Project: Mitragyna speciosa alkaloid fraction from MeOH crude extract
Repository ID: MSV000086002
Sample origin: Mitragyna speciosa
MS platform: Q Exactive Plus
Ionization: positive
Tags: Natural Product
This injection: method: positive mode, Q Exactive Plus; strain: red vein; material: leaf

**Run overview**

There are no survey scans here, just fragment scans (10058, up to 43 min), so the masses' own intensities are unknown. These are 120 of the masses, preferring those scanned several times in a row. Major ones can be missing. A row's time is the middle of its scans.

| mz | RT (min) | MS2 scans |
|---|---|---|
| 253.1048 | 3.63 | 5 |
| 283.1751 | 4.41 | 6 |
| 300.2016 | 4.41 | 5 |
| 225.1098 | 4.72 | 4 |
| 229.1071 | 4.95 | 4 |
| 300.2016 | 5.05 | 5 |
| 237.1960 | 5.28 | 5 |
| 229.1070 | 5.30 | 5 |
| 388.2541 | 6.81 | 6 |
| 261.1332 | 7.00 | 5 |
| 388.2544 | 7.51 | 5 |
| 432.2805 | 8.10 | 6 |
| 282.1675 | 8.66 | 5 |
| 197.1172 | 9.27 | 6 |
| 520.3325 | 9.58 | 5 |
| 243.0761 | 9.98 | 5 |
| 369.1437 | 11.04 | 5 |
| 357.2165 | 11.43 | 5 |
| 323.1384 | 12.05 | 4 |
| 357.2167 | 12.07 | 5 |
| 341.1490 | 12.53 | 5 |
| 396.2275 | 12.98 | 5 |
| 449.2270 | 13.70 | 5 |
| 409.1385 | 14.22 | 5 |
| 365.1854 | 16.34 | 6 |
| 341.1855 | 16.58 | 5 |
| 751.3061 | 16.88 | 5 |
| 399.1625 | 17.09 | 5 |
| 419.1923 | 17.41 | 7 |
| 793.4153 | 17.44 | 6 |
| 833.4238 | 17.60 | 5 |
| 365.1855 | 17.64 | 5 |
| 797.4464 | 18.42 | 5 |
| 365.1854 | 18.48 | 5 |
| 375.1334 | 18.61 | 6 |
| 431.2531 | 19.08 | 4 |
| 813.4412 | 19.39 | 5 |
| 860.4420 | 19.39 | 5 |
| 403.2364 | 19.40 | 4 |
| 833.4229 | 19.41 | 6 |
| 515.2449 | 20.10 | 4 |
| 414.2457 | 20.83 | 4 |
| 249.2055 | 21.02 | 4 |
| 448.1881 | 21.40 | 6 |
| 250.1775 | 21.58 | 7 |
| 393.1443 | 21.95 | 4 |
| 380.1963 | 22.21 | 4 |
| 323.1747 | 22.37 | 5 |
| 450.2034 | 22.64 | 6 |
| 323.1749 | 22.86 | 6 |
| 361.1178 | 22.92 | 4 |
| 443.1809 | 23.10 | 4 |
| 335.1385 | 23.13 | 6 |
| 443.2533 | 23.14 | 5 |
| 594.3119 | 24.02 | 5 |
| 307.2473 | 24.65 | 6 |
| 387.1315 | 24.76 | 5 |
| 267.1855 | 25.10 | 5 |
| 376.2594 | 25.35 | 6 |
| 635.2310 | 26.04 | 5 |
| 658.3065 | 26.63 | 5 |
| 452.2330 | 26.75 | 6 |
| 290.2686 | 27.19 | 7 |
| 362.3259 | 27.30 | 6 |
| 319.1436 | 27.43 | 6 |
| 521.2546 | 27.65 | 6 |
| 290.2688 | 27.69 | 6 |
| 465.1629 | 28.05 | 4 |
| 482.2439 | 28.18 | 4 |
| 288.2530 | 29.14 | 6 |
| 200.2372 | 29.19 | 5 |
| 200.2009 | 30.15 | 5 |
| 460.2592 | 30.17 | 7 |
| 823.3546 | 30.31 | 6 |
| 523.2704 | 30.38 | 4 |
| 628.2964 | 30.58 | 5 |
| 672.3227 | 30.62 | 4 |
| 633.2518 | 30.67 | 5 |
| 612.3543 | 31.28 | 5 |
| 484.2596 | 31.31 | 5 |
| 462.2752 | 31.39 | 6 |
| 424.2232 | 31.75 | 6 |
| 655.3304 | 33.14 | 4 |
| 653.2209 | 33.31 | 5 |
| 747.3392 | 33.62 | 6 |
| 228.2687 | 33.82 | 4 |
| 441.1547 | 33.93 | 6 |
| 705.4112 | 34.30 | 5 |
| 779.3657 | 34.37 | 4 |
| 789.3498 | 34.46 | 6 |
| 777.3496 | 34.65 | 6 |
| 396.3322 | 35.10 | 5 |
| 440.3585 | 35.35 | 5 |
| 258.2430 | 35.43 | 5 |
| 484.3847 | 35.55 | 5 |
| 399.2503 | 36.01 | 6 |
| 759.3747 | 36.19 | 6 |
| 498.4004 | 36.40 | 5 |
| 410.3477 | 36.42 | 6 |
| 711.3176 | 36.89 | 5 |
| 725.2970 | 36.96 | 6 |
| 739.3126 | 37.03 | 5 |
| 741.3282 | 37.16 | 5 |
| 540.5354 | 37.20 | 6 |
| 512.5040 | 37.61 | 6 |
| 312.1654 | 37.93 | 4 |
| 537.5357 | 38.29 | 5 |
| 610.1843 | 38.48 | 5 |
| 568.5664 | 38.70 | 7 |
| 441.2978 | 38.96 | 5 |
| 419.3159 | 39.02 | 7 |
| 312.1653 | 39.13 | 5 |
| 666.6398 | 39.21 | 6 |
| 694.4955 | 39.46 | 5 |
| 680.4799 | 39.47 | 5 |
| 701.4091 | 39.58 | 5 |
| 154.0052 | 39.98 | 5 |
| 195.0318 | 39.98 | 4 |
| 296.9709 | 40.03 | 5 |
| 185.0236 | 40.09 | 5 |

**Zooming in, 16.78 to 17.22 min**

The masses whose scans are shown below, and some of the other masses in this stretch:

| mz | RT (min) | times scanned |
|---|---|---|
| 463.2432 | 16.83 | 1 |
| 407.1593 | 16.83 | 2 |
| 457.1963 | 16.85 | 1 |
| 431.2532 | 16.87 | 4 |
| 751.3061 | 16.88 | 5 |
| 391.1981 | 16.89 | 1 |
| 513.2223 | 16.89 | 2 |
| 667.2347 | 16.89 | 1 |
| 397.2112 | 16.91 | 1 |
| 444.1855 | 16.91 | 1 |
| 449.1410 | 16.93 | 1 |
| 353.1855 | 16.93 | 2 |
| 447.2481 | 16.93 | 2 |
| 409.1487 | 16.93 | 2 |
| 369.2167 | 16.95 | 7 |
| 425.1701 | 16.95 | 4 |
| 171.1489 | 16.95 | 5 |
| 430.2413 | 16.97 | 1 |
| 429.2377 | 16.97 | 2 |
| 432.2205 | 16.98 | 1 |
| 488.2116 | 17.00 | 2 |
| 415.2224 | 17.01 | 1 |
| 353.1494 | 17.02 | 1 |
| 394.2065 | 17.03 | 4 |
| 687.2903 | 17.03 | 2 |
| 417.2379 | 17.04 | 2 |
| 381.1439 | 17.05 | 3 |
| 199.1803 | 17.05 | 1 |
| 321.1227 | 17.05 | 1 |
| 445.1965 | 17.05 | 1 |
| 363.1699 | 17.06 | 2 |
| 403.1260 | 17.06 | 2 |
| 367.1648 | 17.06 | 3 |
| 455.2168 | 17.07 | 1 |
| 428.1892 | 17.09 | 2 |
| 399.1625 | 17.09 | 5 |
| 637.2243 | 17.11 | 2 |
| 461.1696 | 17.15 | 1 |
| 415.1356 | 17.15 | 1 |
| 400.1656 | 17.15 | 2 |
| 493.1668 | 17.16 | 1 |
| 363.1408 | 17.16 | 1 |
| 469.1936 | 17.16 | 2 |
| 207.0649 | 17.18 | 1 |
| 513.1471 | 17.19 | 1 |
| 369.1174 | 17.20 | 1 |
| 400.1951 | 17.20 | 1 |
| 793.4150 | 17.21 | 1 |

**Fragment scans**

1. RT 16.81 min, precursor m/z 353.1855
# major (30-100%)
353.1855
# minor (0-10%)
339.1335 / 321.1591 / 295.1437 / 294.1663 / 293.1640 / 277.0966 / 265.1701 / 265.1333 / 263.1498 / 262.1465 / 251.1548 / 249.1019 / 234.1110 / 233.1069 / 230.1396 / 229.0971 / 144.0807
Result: The ion is C21H25N2O3+. Possibly formed in the source.
Assigned peaks:
144.0807 C10H10N+
229.0971 C13H13N2O2+
233.1069 C16H13N2+
249.1019 C16H13N2O+
251.1548 C17H19N2+
262.1465 C18H18N2+•
265.1333 C17H17N2O+ (C4H8O2 lost)
265.1701 C18H21N2+ (C3H4O3 lost)
293.1640 C19H21N2O+ (C2H4O2 lost)
295.1437 C18H19N2O2+ (C3H6O lost)
321.1591 C20H21N2O2+ (CH4O lost)
353.1855 C21H25N2O3+ (precursor)

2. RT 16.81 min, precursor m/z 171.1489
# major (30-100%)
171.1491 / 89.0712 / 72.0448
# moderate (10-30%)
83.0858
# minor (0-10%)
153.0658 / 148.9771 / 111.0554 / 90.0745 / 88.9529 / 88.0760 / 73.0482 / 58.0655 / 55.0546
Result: C9H19N2O+; most likely C9H18N2O as [M+H]+. No structure assigned.
Candidates for C9H18N2O [M+H]+, with the chance of each:
3-Cyclohexyl-1,1-dimethylurea, CN(C)C(=O)NC1CCCCC1 (0.14)
not listed (0.86)
Assigned peaks:
72.0448 C3H6NO+ (C6H13N lost)
83.0858 C6H11+ (C3H8N2O lost)
89.0712 C3H9N2O+ (C6H10 lost)
171.1491 C9H19N2O+ (precursor)

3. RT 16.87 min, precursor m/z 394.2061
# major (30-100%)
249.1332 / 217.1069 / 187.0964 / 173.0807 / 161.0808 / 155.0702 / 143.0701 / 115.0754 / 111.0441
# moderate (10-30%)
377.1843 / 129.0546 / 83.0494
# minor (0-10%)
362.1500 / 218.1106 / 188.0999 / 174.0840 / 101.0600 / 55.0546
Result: C17H32NO9+; most likely C17H28O9 as [M+NH4]+. No structure assigned.
Candidates for C17H28O9 [M+NH4]+, with the chance of each:
COC(=O)CCCCC(=O)OCCOCCOC(=O)CCCCC(=O)O (in silico) (0.14)
not listed (0.86)
Assigned peaks:
55.0546 C4H7+
83.0494 C5H7O+
101.0600 C5H9O2+
111.0441 C6H7O2+
115.0754 C6H11O2+
129.0546 C6H9O3+
143.0701 C7H11O3+
155.0702 C8H11O3+
161.0808 C7H13O4+
173.0807 C8H13O4+
187.0964 C9H15O4+
217.1069 C10H17O5+
249.1332 C11H21O6+

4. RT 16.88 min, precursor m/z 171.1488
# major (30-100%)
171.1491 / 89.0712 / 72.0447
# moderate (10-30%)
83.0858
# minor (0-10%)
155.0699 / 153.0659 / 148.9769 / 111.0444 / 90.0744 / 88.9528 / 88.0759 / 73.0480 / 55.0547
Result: C9H19N2O+; most likely C9H18N2O as [M+H]+. No structure assigned.
Candidates for C9H18N2O [M+H]+, with the chance of each:
3-Cyclohexyl-1,1-dimethylurea, CN(C)C(=O)NC1CCCCC1 (0.14)
not listed (0.86)
Assigned peaks:
55.0547 C4H7+
72.0447 C3H6NO+ (C6H13N lost)
83.0858 C6H11+ (C3H8N2O lost)
89.0712 C3H9N2O+ (C6H10 lost)
171.1491 C9H19N2O+ (precursor)

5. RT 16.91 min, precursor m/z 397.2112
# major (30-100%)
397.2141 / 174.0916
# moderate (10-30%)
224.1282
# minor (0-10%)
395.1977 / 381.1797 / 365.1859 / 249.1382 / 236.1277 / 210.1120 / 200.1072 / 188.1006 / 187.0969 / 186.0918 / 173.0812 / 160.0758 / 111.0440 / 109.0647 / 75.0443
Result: [M+H]+ of C23H28N2O4; a weak lead is Paynantheine, C=CC1CN2CCc3c([nH]c4cccc(OC)c34)C2CC1C(=COC)C(=O)OC or something close to it. Likely class: Corynanthean-type alkaloids.
Candidates for C23H28N2O4 [M+H]+, with the chance of each:
Paynantheine, C=CC1CN2CCc3c([nH]c4cccc(OC)c34)C2CC1C(=COC)C(=O)OC (0.31)
not listed (0.69)
Assigned peaks:
75.0443 C3H7O2+
109.0647 C7H9O+
111.0440 C6H7O2+
160.0758 C10H10NO+
173.0812 C8H13O4+
174.0916 C11H12NO+
186.0918 C12H12NO+
187.0969 C9H15O4+
200.1072 C13H14NO+
210.1120 C11H16NO3+
224.1282 C12H18NO3+
236.1277 C13H18NO3+
249.1382 C17H17N2+
365.1859 C22H25N2O3+ (CH4O lost)
381.1797 C22H25N2O4+ (CH4 lost)
397.2141 C23H29N2O4+ (precursor)

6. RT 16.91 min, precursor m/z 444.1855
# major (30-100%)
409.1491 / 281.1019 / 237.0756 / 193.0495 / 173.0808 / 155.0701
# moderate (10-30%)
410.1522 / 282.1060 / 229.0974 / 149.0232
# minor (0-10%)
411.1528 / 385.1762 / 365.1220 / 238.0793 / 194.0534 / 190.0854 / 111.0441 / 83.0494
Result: C20H30NO10+; most likely C20H26O10 as [M+NH4]+. No structure assigned.
Assigned peaks:
83.0494 C5H7O+
111.0441 C6H7O2+
149.0232 C8H5O3+
155.0701 C8H11O3+
173.0808 C8H13O4+
190.0854 C11H12NO2+
193.0495 C10H9O4+
237.0756 C12H13O5+
281.1019 C14H17O6+
365.1220 C18H21O8+
409.1491 C20H25O9+ (H2O + NH3 lost)

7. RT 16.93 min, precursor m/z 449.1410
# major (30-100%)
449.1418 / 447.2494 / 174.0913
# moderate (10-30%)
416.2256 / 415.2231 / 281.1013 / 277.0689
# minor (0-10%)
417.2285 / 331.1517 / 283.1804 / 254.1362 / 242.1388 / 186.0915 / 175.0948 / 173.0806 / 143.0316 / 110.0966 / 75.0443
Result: Elutes with scan 6, and the two masses fit one molecule, C20H26O10, as [M+NH4]+ there and [M+Na]+ here. The ion is then C20H26NaO10+.

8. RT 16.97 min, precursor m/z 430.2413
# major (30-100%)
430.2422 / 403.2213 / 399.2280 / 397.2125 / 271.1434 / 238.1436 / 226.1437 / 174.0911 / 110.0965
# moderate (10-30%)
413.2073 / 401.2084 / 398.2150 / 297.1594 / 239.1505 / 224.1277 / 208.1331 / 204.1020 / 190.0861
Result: C24H33N2O5+; most likely C24H32N2O5 as [M+H]+. No structure assigned. What was isolated is the M+1 isotope of that ion.

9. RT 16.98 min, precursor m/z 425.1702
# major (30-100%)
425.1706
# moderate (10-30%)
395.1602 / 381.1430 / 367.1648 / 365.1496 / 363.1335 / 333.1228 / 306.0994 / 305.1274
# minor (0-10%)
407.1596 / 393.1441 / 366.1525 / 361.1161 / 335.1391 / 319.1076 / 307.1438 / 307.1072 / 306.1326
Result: C23H25N2O6+; most likely C23H24N2O6 as [M+H]+. No structure assigned.
Assigned peaks:
305.1274 C19H17N2O2+
306.0994 C18H14N2O3+•
307.1072 C18H15N2O3+
307.1438 C19H19N2O2+
319.1076 C19H15N2O3+
333.1228 C20H17N2O3+ (C3H8O3 lost)
335.1391 C20H19N2O3+ (C3H6O3 lost)
363.1335 C21H19N2O4+ (C2H6O2 lost)
365.1496 C21H21N2O4+ (C2H4O2 lost)
367.1648 C21H23N2O4+ (C2H2O2 lost)
381.1430 C21H21N2O5+ (C2H4O lost)
393.1441 C22H21N2O5+ (CH4O lost)
395.1602 C22H23N2O5+ (CH2O lost)
407.1596 C23H23N2O5+ (H2O lost)
425.1706 C23H25N2O6+ (precursor)

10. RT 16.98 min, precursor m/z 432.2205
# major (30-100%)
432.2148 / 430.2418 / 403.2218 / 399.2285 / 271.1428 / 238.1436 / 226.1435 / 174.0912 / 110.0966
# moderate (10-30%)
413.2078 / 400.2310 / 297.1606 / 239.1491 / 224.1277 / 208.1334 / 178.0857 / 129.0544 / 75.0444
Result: C23H31N2O6+; most likely C23H30N2O6 as [M+H]+. No structure assigned. What was isolated is the M+1 isotope of that ion.

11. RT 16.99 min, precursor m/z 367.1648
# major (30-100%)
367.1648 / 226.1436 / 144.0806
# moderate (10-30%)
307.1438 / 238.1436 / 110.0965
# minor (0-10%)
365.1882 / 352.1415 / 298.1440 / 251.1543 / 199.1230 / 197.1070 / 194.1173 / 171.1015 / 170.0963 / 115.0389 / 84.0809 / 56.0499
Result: C21H23N2O4+; most likely C21H22N2O4 as [M+H]+. No structure assigned.
Assigned peaks:
56.0499 C3H6N+
84.0809 C5H10N+
110.0965 C7H12N+
115.0389 C5H7O3+
144.0806 C10H10N+
170.0963 C12H12N+
171.1015 C9H15O3+
194.1173 C11H16NO2+
197.1070 C13H13N2+
199.1230 C13H15N2+
251.1543 C17H19N2+
298.1440 C18H20NO3+ (C3H3NO lost)
307.1438 C19H19N2O2+ (C2H4O2 lost)
367.1648 C21H23N2O4+ (precursor)

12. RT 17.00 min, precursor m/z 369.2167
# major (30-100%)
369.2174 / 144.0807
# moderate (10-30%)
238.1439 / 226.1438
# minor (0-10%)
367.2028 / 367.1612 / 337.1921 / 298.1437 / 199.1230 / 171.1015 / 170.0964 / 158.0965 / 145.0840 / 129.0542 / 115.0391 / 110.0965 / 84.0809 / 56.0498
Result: [M+H]+ of Hirsutine (C22H28N2O3); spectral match. C12CC(C(=COC)C(=O)OC)C(CC)CN1CCc1c2[nH]c2ccccc12.
Assigned peaks:
56.0498 C3H6N+
84.0809 C5H10N+ tetrahydropyridinium (piperidine type)
110.0965 C7H12N+
115.0391 C5H7O3+
129.0542 C6H9O3+
144.0807 C10H10N+
158.0965 C11H12N+
170.0964 C12H12N+
171.1015 C9H15O3+
199.1230 C13H15N2+
226.1438 C12H20NO3+
238.1439 C13H20NO3+
298.1437 C18H20NO3+ (C4H9N lost)
337.1921 C21H25N2O2+ (CH4O lost)
369.2174 C22H29N2O3+ (precursor)

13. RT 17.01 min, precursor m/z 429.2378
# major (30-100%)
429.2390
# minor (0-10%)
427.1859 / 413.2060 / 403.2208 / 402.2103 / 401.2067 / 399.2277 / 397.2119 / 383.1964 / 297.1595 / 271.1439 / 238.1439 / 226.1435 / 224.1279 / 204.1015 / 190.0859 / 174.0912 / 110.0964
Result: C24H33N2O5+; most likely C24H32N2O5 as [M+H]+. No structure assigned. Likely class: Corynanthean-type alkaloids.
Assigned peaks:
110.0964 C7H12N+
174.0912 C11H12NO+
190.0859 C11H12NO2+
204.1015 C12H14NO2+
224.1279 C12H18NO3+
226.1435 C12H20NO3+
238.1439 C13H20NO3+
271.1439 C16H19N2O2+
297.1595 C18H21N2O2+
383.1964 C22H27N2O4+ (C2H6O lost)
397.2119 C23H29N2O4+ (CH4O lost)
399.2277 C23H31N2O4+ (CH2O lost)
401.2067 C22H29N2O5+ (C2H4 lost)
403.2208 C22H31N2O5+ (C2H2 lost)
413.2060 C23H29N2O5+ (CH4 lost)
429.2390 C24H33N2O5+ (precursor)

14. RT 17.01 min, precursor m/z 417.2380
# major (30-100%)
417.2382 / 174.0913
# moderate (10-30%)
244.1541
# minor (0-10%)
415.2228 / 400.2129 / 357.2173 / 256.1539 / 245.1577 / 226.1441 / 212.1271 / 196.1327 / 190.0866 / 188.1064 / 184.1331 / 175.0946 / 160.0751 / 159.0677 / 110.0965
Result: C23H33N2O5+; most likely C23H32N2O5 as [M+H]+. No structure assigned.
Assigned peaks:
110.0965 C7H12N+
174.0913 C11H12NO+
184.1331 C10H18NO2+
188.1064 C12H14NO+
190.0866 C11H12NO2+
244.1541 C12H22NO4+
256.1539 C13H22NO4+
357.2173 C21H29N2O3+ (C2H4O2 lost)
417.2382 C23H33N2O5+ (precursor)

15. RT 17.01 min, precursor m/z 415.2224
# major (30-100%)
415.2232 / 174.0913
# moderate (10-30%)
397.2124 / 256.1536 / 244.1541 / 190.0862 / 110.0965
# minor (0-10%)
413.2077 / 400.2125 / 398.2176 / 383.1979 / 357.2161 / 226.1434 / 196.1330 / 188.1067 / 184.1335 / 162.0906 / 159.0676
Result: C23H31N2O5+; most likely C23H30N2O5 as [M+H]+. No structure assigned.
Assigned peaks:
110.0965 C7H12N+
174.0913 C11H12NO+
184.1335 C10H18NO2+
188.1067 C12H14NO+
190.0862 C11H12NO2+
226.1434 C12H20NO3+
244.1541 C12H22NO4+
256.1536 C13H22NO4+
357.2161 C21H29N2O3+ (C2H2O2 lost)
397.2124 C23H29N2O4+ (H2O lost)
415.2232 C23H31N2O5+ (precursor)

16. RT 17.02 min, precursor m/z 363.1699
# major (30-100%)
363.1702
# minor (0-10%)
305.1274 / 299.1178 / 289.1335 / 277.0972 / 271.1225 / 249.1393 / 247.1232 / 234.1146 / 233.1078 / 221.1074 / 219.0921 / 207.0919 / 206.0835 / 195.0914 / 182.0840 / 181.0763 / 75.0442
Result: C22H23N2O3+; most likely C22H22N2O3 as [M+H]+. No structure assigned.
Candidates for C22H22N2O3 [M+H]+, with the chance of each:
COC(=O)C1=COC(C)C2(C)Cn3ccc4c5ccccc5nc-4c3CC12 (0.08)
CCOC(=O)C1=COC(C)C2Cn3ccc4c5ccccc5nc-4c3CC12 (0.03)
not listed (0.89)
Assigned peaks:
75.0442 C3H7O2+
181.0763 C12H9N2+
182.0840 C12H10N2+•
195.0914 C13H11N2+
206.0835 C14H10N2+•
207.0919 C14H11N2+
219.0921 C15H11N2+
221.1074 C15H13N2+
233.1078 C16H13N2+
234.1146 C16H14N2+•
247.1232 C17H15N2+
249.1393 C17H17N2+
271.1225 C19H15N2+ (C3H8O3 lost)
277.0972 C17H13N2O2+ (C5H10O lost)
289.1335 C19H17N2O+ (C3H6O2 lost)
299.1178 C20H15N2O+
305.1274 C19H17N2O2+ (C3H6O lost)
363.1702 C22H23N2O3+ (precursor)

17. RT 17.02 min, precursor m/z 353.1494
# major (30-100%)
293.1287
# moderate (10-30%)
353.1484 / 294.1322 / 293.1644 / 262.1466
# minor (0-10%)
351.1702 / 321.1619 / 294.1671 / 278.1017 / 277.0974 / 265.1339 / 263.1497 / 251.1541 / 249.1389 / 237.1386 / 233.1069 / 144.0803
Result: C20H21N2O4+; most likely C20H20N2O4 as [M+H]+. No structure assigned.
Assigned peaks:
144.0803 C10H10N+
233.1069 C16H13N2+
251.1541 C17H19N2+
262.1466 C18H18N2+•
277.0974 C17H13N2O2+ (C3H8O2 lost)
293.1287 C18H17N2O2+ (C2H4O2 lost)
353.1484 C20H21N2O4+ (precursor)

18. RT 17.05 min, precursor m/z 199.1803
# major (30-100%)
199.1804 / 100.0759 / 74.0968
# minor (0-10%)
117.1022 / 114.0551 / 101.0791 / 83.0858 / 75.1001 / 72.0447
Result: C11H23N2O+; most likely C11H22N2O as [M+H]+. No structure assigned.
Candidates for C11H22N2O [M+H]+, with the chance of each:
3-cyclohexyl-1,1-diethylurea, CCN(CC)C(=O)NC1CCCCC1 (0.20)
not listed (0.80)
Assigned peaks:
72.0447 C3H6NO+
74.0968 C4H12N+
83.0858 C6H11+
100.0759 C5H10NO+ (C6H13N lost)
199.1804 C11H23N2O+ (precursor)

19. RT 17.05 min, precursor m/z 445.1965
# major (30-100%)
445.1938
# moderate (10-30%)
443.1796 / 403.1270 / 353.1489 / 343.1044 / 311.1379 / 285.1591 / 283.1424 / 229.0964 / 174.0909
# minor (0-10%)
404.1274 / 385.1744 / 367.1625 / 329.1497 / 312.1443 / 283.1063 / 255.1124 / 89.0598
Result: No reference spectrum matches. Formula: undetermined. Precursor loses C2H4O2 to 385.1744, C6H10O5 to 283.1424. Small ions: 89.0598 C4H9O2+. Often a marker: 89.0598 (polyethylene glycol unit); isomers are possible.

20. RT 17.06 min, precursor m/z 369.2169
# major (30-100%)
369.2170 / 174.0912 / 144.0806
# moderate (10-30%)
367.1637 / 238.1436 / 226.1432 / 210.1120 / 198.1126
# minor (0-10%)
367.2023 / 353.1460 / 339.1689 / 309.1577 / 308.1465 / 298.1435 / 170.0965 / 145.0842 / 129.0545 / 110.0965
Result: Likely Hirsutine, CCC1CN2CCc3c([nH]c4ccccc34)C2CC1C(=COC)C(=O)OC or a close isomer (C22H28N2O3, [M+H]+).
Candidates for C22H28N2O3 [M+H]+, with the chance of each:
Hirsutine, CCC1CN2CCc3c([nH]c4ccccc34)C2CC1C(=COC)C(=O)OC (0.10)
not listed (0.90)
Assigned peaks:
110.0965 C7H12N+
129.0545 C6H9O3+
144.0806 C10H10N+
170.0965 C12H12N+
174.0912 C11H12NO+
198.1126 C10H16NO3+
210.1120 C11H16NO3+
226.1432 C12H20NO3+
238.1436 C13H20NO3+
298.1435 C18H20NO3+ (C4H9N lost)
339.1689 C20H23N2O3+ (C2H6 lost)
369.2170 C22H29N2O3+ (precursor)

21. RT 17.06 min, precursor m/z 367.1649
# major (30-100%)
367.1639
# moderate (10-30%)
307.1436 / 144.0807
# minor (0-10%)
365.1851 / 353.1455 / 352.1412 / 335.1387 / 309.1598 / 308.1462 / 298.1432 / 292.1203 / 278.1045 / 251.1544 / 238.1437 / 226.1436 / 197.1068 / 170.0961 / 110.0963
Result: C21H23N2O4+; most likely C21H22N2O4 as [M+H]+. No structure assigned.
Assigned peaks:
110.0963 C7H12N+
144.0807 C10H10N+
170.0961 C12H12N+
197.1068 C13H13N2+
251.1544 C17H19N2+
278.1045 C17H14N2O2+•
292.1203 C18H16N2O2+•
298.1432 C18H20NO3+ (C3H3NO lost)
307.1436 C19H19N2O2+ (C2H4O2 lost)
309.1598 C19H21N2O2+ (C2H2O2 lost)
335.1387 C20H19N2O3+ (CH4O lost)
352.1412 C20H20N2O4+•
367.1639 C21H23N2O4+ (precursor)

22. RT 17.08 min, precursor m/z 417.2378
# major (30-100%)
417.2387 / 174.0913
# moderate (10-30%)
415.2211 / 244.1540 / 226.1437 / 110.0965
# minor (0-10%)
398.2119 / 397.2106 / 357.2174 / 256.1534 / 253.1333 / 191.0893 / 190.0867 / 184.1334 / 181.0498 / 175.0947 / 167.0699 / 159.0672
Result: C23H33N2O5+; most likely C23H32N2O5 as [M+H]+. No structure assigned.
Assigned peaks:
110.0965 C7H12N+
167.0699 C9H11O3+
174.0913 C11H12NO+
181.0498 C9H9O4+
184.1334 C10H18NO2+
190.0867 C11H12NO2+
226.1437 C12H20NO3+
244.1540 C12H22NO4+
253.1333 C16H17N2O+
256.1534 C13H22NO4+
357.2174 C21H29N2O3+ (C2H4O2 lost)
417.2387 C23H33N2O5+ (precursor)

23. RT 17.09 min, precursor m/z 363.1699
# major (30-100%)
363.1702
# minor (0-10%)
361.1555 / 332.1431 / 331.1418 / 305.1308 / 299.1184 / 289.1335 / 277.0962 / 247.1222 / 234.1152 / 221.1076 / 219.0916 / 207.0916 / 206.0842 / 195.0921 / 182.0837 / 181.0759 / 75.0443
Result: C22H23N2O3+; most likely C22H22N2O3 as [M+H]+. No structure assigned.
Candidates for C22H22N2O3 [M+H]+, with the chance of each:
COC(=O)C1=COC(C)C2(C)Cn3ccc4c5ccccc5nc-4c3CC12 (0.08)
CCOC(=O)C1=COC(C)C2Cn3ccc4c5ccccc5nc-4c3CC12 (0.03)
not listed (0.89)
Assigned peaks:
75.0443 C3H7O2+
181.0759 C12H9N2+
182.0837 C12H10N2+•
195.0921 C13H11N2+
206.0842 C14H10N2+•
207.0916 C14H11N2+
219.0916 C15H11N2+
221.1076 C15H13N2+
234.1152 C16H14N2+•
247.1222 C17H15N2+
277.0962 C17H13N2O2+ (C5H10O lost)
289.1335 C19H17N2O+ (C3H6O2 lost)
299.1184 C20H15N2O+
363.1702 C22H23N2O3+ (precursor)

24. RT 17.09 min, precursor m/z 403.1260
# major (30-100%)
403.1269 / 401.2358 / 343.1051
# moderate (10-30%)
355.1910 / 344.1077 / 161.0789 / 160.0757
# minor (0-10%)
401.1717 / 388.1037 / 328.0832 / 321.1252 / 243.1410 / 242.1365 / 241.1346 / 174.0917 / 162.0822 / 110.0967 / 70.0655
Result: Tentative composition C21H20N2NaO5+. Another ion of the same compound would help confirm this.

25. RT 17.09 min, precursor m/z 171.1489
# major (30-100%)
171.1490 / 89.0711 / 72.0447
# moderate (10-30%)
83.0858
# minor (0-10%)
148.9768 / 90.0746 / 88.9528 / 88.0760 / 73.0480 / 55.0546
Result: C9H19N2O+; most likely C9H18N2O as [M+H]+. No structure assigned.
Candidates for C9H18N2O [M+H]+, with the chance of each:
3-Cyclohexyl-1,1-dimethylurea, CN(C)C(=O)NC1CCCCC1 (0.14)
not listed (0.86)
Assigned peaks:
55.0546 C4H7+
72.0447 C3H6NO+ (C6H13N lost)
83.0858 C6H11+ (C3H8N2O lost)
89.0711 C3H9N2O+ (C6H10 lost)
171.1490 C9H19N2O+ (precursor)

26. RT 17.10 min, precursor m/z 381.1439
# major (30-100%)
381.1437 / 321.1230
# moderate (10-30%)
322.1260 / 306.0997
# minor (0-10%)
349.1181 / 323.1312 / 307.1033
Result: Tentative composition C21H21N2O5+.
Assigned peaks:
306.0997 C18H14N2O3+•
321.1230 C19H17N2O3+ (C2H4O2 lost)
349.1181 C20H17N2O4+ (CH4O lost)
381.1437 C21H21N2O5+ (precursor)

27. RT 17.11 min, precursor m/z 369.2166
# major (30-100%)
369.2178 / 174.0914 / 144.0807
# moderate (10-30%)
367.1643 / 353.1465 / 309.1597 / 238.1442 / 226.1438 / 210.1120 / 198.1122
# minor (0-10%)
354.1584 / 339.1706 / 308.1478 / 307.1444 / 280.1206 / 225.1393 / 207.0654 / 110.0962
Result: Likely Hirsutine, CCC1CN2CCc3c([nH]c4ccccc34)C2CC1C(=COC)C(=O)OC or a close isomer (C22H28N2O3, [M+H]+).
Candidates for C22H28N2O3 [M+H]+, with the chance of each:
Hirsutine, CCC1CN2CCc3c([nH]c4ccccc34)C2CC1C(=COC)C(=O)OC (0.10)
not listed (0.90)
Assigned peaks:
110.0962 C7H12N+
144.0807 C10H10N+
174.0914 C11H12NO+
198.1122 C10H16NO3+
210.1120 C11H16NO3+
225.1393 C15H17N2+
226.1438 C12H20NO3+
238.1442 C13H20NO3+
280.1206 C17H16N2O2+•
307.1444 C19H19N2O2+
309.1597 C19H21N2O2+ (C3H8O lost)
339.1706 C20H23N2O3+ (C2H6 lost)
369.2178 C22H29N2O3+ (precursor)

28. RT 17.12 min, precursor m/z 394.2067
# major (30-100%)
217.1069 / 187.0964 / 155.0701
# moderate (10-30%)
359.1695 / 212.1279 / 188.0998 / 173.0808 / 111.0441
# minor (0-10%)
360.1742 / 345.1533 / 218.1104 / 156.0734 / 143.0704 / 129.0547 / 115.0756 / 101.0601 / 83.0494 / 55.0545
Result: The ion is C17H32NO9+.
Assigned peaks:
83.0494 C5H7O+
111.0441 C6H7O2+
115.0756 C6H11O2+
129.0547 C6H9O3+
155.0701 C8H11O3+
173.0808 C8H13O4+
187.0964 C9H15O4+
212.1279 C11H18NO3+
217.1069 C10H17O5+
359.1695 C17H27O8+ (H2O + NH3 lost)

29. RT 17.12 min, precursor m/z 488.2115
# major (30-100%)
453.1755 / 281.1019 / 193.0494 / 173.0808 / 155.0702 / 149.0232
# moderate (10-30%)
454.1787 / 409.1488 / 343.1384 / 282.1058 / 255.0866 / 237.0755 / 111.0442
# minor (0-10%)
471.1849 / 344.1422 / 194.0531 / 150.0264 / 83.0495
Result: C22H34NO11+; most likely C22H30O11 as [M+NH4]+. No structure assigned.
Assigned peaks:
83.0495 C5H7O+
111.0442 C6H7O2+
149.0232 C8H5O3+
155.0702 C8H11O3+
173.0808 C8H13O4+
193.0494 C10H9O4+
237.0755 C12H13O5+
255.0866 C12H15O6+
281.1019 C14H17O6+
343.1384 C16H23O8+
409.1488 C20H25O9+
453.1755 C22H29O10+ (H2O + NH3 lost)
471.1849 C22H31O11+ (NH3 lost)

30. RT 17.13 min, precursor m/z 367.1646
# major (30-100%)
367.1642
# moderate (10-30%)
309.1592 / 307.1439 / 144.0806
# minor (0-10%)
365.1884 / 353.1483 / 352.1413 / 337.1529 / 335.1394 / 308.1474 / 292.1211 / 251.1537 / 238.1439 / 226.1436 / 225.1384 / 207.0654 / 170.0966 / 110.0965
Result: C21H23N2O4+; most likely C21H22N2O4 as [M+H]+. No structure assigned.
Assigned peaks:
110.0965 C7H12N+
144.0806 C10H10N+
170.0966 C12H12N+
207.0654 C11H11O4+
225.1384 C15H17N2+
251.1537 C17H19N2+
292.1211 C18H16N2O2+•
307.1439 C19H19N2O2+ (C2H4O2 lost)
309.1592 C19H21N2O2+ (C2H2O2 lost)
335.1394 C20H19N2O3+ (CH4O lost)
337.1529 C20H21N2O3+ (CH2O lost)
352.1413 C20H20N2O4+•
353.1483 C20H21N2O4+ (CH2 lost)
367.1642 C21H23N2O4+ (precursor)

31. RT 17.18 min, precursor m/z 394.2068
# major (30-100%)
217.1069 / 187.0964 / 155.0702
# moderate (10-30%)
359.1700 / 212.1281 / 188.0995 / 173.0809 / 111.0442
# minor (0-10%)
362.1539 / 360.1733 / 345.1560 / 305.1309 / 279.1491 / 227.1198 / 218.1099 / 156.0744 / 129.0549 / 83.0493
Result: C17H32NO9+; most likely C17H28O9 as [M+NH4]+. No structure assigned.
Candidates for C17H28O9 [M+NH4]+, with the chance of each:
COC(=O)CCCCC(=O)OCCOCCOC(=O)CCCCC(=O)O (in silico) (0.14)
not listed (0.86)
Assigned peaks:
83.0493 C5H7O+
111.0442 C6H7O2+
129.0549 C6H9O3+
155.0702 C8H11O3+
173.0809 C8H13O4+
187.0964 C9H15O4+
212.1281 C11H18NO3+
217.1069 C10H17O5+
359.1700 C17H27O8+ (H2O + NH3 lost)

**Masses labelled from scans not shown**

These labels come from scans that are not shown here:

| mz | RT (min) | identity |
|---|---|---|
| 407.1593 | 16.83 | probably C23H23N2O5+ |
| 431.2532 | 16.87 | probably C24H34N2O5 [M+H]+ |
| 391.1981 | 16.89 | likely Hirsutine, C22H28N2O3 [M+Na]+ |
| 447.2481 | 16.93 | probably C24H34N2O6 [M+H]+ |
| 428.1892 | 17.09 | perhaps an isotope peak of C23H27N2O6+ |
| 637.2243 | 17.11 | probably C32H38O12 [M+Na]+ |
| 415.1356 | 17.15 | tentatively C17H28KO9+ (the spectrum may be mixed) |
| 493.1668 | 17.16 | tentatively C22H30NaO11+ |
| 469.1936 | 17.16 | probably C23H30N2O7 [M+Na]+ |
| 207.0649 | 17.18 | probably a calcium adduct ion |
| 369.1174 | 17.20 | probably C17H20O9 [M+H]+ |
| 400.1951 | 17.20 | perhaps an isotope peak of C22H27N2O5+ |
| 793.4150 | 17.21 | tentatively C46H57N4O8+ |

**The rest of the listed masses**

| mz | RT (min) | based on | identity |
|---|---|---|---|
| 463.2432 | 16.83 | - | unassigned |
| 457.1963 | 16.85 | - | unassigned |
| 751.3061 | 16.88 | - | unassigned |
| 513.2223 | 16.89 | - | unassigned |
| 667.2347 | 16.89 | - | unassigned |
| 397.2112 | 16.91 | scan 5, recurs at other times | tentatively Paynantheine or an isomer, C23H28N2O4 [M+H]+ (perhaps background, or a peak's tail) |
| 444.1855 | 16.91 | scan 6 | probably C20H26O10 [M+NH4]+ |
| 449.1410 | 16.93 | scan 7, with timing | probably [M+Na]+ of the molecule that gives 444.1855 (C20H26O10) |
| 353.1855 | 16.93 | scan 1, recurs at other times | C21H25N2O3+ (perhaps background, or a peak's tail) |
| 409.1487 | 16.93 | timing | probably [M+H-H2O]+ of the molecule that gives 444.1855 (C20H26O10) |
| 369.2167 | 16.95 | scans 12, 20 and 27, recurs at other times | putatively Hirsutine, C22H28N2O3 [M+H]+ (perhaps background, or a peak's tail) |
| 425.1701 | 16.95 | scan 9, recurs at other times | probably C23H24N2O6 [M+H]+ (perhaps background, or a peak's tail) |
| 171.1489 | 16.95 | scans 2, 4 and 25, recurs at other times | probably C9H18N2O [M+H]+ (perhaps background, or a peak's tail) |
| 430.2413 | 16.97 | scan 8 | perhaps an isotope peak of C24H33N2O5+ |
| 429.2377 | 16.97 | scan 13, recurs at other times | probably C24H32N2O5 [M+H]+ (perhaps background, or a peak's tail) |
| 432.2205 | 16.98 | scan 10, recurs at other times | perhaps an isotope peak of C23H31N2O6+ (perhaps background, or a peak's tail) |
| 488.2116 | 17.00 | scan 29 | probably C22H30O11 [M+NH4]+ |
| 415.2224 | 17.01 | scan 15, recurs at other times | probably C23H30N2O5 [M+H]+ (perhaps background, or a peak's tail) |
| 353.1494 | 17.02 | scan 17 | probably C20H20N2O4 [M+H]+ |
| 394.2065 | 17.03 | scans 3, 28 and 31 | probably C17H28O9 [M+NH4]+ |
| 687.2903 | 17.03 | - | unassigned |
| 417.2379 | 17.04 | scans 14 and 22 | probably C23H32N2O5 [M+H]+ |
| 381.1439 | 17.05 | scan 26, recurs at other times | tentatively C21H21N2O5+ (perhaps background, or a peak's tail) |
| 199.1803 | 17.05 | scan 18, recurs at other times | probably C11H22N2O [M+H]+ (perhaps background, or a peak's tail) |
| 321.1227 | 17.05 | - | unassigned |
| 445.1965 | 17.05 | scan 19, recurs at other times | unassigned (perhaps background, or a peak's tail) |
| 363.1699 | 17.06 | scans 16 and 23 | probably C22H22N2O3 [M+H]+ |
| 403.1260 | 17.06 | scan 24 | tentatively C21H20N2NaO5+ |
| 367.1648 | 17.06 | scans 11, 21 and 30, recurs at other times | probably C21H22N2O4 [M+H]+ (perhaps background, or a peak's tail) |
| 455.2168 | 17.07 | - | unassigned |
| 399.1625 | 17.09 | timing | probably [M+Na]+ of the molecule that gives 394.2065 (C17H28O9) |
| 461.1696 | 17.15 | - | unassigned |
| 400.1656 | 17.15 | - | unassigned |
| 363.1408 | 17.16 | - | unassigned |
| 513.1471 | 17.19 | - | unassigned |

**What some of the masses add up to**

- At 16.91 min, 3 masses probably come from one molecule, C20H26O10: 444.1855 [M+NH4]+, 449.1410 [M+Na]+ and 409.1487 [M+H-H2O]+.
- At 17.03 min, 2 masses probably come from one molecule, C17H28O9: 394.2065 [M+NH4]+ and 399.1625 [M+Na]+.